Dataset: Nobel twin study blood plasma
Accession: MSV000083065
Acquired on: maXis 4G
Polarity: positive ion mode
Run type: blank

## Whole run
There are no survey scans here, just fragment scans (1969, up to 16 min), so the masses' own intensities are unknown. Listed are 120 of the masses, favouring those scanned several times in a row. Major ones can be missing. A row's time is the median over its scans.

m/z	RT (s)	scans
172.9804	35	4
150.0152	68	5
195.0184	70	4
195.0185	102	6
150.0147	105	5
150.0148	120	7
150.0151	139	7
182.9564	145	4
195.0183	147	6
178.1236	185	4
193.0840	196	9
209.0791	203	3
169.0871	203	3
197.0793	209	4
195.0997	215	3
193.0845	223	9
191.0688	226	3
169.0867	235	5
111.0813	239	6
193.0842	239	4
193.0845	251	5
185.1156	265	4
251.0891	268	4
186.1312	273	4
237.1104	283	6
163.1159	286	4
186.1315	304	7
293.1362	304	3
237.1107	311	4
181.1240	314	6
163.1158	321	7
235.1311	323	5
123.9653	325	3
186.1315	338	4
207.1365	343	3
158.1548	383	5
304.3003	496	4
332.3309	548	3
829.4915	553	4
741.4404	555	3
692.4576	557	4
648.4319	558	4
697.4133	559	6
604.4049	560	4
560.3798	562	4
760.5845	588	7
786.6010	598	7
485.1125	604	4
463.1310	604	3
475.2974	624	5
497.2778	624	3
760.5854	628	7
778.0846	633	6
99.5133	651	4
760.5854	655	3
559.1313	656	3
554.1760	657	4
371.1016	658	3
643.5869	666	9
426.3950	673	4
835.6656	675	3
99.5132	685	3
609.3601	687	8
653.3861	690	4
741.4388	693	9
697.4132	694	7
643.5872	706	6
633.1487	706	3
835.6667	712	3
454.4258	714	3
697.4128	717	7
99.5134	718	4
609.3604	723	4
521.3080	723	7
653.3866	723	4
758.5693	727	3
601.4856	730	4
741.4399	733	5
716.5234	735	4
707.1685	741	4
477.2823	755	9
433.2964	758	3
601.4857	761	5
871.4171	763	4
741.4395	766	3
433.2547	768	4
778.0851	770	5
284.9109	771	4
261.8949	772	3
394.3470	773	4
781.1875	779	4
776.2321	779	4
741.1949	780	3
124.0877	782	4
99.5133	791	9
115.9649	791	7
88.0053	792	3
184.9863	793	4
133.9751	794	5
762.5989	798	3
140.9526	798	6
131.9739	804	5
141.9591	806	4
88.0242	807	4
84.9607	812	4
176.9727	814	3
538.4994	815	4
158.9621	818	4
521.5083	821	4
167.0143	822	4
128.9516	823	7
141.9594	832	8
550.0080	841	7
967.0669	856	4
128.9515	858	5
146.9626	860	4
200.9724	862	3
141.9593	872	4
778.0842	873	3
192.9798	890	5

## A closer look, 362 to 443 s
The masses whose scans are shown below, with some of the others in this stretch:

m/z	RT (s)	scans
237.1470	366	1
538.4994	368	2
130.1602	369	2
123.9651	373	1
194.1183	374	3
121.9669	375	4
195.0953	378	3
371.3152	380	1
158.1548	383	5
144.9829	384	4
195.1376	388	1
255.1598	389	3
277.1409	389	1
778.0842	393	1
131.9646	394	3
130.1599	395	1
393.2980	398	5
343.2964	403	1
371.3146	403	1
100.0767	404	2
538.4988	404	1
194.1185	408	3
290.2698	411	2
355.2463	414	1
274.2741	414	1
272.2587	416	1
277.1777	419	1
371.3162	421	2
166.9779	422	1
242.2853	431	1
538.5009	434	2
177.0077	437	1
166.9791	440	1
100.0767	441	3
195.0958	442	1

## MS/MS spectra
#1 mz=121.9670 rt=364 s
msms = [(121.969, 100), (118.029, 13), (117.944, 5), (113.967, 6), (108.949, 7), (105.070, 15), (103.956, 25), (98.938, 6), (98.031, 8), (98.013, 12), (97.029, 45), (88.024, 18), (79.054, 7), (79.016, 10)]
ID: Likely inorganic or metal-containing ion. This scan alone may not settle the call.

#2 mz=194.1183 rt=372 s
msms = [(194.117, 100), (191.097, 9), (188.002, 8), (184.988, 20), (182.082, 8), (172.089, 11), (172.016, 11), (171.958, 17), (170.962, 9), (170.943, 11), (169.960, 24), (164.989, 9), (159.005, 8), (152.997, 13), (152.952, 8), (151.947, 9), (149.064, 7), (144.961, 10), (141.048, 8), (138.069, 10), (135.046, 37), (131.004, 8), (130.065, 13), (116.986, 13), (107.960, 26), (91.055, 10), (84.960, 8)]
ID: Tentative composition C11H16NO2+. This scan alone may not settle the call. Some main peaks are unassigned, so the spectrum may be mixed.

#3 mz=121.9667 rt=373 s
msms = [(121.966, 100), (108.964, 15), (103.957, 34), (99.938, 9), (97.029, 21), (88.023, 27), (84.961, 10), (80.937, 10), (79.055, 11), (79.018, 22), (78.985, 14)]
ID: Likely inorganic or metal-containing ion. This scan alone may not settle the call.

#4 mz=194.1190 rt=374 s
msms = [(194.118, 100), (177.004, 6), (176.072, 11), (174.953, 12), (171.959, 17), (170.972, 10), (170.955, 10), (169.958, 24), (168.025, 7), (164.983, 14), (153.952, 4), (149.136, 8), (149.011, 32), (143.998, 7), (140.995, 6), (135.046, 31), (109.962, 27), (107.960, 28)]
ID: Likely inorganic or metal-containing ion. This scan alone may not settle the call.

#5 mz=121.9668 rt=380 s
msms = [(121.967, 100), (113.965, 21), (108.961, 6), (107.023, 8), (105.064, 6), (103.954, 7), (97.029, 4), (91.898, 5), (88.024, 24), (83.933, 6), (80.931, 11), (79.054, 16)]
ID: Likely inorganic or metal-containing ion. This scan alone may not settle the call.

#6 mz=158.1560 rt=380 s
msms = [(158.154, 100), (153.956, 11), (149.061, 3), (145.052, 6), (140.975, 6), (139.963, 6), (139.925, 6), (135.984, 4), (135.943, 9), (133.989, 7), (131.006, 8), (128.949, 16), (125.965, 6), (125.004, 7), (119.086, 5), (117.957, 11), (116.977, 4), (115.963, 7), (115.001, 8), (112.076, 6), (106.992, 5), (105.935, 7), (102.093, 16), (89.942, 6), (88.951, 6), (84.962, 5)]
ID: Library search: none. No formula scored well. Neutral losses: C4H8 to 102.093.

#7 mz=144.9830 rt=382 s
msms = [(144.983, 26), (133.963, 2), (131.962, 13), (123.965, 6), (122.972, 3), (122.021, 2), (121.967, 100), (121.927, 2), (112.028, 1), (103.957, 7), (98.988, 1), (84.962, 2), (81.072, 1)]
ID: Probably not a sample metabolite as such: chromium adduct ion, CrC2H7NO3+. This scan alone may not settle the call.

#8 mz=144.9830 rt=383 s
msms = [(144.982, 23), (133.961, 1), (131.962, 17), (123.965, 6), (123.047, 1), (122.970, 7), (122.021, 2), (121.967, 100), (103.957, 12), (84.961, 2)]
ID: Probably not a sample metabolite as such: chromium adduct ion, CrC2H7NO3+. This scan alone may not settle the call.

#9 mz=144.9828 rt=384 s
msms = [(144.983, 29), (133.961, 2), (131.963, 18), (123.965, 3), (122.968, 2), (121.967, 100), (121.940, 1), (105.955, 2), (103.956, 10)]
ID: Probably not a sample metabolite as such: chromium adduct ion, CrC2H7NO3+. This scan alone may not settle the call.

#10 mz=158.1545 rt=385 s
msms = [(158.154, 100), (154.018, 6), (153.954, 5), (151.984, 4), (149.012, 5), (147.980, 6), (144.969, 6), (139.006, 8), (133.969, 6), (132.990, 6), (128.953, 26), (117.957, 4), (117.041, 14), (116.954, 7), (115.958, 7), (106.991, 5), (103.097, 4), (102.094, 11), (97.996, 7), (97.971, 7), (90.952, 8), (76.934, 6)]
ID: Tentative composition C9H20NO+. This spectrum alone may not be enough to confirm it.

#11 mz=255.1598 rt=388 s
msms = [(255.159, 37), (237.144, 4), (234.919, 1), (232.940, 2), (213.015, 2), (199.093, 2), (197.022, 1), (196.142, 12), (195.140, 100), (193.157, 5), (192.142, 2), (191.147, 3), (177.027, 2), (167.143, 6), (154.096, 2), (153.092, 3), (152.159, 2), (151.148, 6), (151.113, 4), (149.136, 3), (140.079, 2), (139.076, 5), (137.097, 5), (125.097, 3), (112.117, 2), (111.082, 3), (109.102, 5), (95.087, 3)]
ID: Ion formula C14H23O4+; adduct and structure open. This scan alone may not settle the call.

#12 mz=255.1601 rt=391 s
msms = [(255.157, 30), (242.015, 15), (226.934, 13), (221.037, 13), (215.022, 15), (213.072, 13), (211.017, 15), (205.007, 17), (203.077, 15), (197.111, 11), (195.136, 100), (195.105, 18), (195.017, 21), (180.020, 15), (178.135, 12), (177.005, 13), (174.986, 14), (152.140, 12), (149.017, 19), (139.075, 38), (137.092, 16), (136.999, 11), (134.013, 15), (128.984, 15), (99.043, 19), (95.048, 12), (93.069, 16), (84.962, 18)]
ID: Tentative composition C14H23O4+. This scan alone may not settle the call. Some main peaks are unassigned, so the spectrum may be mixed.

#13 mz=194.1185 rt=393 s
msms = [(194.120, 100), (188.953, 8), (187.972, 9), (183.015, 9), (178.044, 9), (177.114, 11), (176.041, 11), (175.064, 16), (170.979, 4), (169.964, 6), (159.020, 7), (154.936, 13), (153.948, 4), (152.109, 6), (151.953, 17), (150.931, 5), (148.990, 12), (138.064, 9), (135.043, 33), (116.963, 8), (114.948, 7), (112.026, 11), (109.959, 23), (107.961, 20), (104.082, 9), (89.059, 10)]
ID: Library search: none. No formula scored well. Neutral losses: C2H2O to 152.109.

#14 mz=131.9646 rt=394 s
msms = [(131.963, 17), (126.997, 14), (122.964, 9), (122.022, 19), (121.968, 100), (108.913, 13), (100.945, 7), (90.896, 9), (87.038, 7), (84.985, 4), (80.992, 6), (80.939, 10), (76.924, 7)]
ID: Likely inorganic or metal-containing ion.

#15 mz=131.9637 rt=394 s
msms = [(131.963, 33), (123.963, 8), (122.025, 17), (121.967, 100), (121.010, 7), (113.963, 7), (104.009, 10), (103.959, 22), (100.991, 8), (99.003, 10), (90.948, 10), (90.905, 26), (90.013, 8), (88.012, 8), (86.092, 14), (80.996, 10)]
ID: Likely inorganic or metal-containing ion.

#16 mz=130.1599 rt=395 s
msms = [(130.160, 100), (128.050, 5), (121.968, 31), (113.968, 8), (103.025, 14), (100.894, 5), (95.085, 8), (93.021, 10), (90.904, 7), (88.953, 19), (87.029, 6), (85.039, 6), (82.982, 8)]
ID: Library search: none. No formula scored well.

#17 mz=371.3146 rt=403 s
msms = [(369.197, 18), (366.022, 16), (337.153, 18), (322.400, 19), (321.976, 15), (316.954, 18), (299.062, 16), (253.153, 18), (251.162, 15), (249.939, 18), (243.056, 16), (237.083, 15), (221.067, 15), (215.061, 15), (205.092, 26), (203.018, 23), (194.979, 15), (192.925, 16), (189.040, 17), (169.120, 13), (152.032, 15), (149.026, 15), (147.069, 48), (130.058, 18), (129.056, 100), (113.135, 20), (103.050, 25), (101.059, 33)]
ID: Tentative composition C22H43O4+. This scan alone may not settle the call. Some main peaks are unassigned, so the spectrum may be mixed.

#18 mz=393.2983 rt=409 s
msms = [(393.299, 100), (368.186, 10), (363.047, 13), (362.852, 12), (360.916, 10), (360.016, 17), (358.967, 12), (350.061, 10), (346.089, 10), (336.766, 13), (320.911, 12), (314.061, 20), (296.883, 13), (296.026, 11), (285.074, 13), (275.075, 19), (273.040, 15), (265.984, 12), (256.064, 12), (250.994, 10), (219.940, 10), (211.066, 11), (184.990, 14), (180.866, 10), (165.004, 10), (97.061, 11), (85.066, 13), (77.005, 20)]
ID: Tentative composition C22H42NaO4+. Another ion of the same compound would help confirm this. Some main peaks are unassigned, so the spectrum may be mixed.

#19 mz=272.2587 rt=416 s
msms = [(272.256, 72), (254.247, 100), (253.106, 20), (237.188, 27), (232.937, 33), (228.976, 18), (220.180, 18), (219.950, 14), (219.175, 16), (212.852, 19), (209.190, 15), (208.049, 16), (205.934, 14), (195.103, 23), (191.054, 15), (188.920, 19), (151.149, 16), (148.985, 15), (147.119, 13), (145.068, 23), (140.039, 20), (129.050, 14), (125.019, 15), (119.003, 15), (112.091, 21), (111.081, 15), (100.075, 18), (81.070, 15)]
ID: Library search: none. No formula scored well. Neutral losses: H2O to 254.247.

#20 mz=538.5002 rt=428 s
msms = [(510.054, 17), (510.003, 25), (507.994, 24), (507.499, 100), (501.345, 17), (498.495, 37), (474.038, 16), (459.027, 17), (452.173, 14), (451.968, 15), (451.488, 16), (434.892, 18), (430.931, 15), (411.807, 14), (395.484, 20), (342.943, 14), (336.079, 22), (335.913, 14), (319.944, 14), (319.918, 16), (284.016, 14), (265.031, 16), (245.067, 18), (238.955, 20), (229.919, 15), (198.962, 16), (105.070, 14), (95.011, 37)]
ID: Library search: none. No formula scored well.

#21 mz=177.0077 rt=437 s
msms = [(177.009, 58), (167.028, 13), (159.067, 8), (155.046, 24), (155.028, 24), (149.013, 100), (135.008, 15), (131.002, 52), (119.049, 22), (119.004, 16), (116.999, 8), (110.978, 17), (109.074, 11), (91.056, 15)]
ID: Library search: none. No formula scored well. Neutral losses: CO to 149.013, CH2O2 to 131.002.

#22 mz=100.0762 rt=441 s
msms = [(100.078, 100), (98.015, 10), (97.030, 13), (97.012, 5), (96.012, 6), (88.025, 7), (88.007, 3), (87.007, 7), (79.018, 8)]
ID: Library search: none. No formula scored well.

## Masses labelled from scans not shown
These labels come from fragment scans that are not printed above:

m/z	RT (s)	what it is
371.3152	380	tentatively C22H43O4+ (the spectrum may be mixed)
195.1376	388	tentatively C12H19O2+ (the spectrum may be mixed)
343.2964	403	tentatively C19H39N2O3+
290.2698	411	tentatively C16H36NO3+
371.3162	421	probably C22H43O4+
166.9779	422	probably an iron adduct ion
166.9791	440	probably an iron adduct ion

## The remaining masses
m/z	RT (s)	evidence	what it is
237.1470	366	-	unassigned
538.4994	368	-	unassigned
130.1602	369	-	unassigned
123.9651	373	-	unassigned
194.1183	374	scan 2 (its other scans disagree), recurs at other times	tentatively C11H16NO2+ (the spectrum may be mixed) (perhaps background, or a peak's tail)
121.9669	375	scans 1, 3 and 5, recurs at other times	probably an inorganic or metal-containing ion (perhaps background, or a peak's tail)
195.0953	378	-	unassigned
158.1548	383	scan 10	tentatively C9H20NO+
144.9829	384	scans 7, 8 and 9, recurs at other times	probably a chromium adduct ion (perhaps background, or a peak's tail)
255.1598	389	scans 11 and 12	probably C14H23O4+
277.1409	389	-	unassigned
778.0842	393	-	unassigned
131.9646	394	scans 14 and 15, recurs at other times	probably an inorganic or metal-containing ion (perhaps background, or a peak's tail)
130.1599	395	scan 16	unassigned
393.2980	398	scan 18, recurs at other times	tentatively C22H42NaO4+ (the spectrum may be mixed) (perhaps background, or a peak's tail)
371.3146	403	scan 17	tentatively C22H43O4+ (the spectrum may be mixed)
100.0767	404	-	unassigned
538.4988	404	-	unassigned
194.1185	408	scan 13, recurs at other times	unassigned (perhaps background, or a peak's tail)
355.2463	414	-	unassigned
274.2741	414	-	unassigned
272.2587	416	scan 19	unassigned
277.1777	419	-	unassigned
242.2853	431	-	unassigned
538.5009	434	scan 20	unassigned
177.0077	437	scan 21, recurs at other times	unassigned (perhaps background, or a peak's tail)
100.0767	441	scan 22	unassigned
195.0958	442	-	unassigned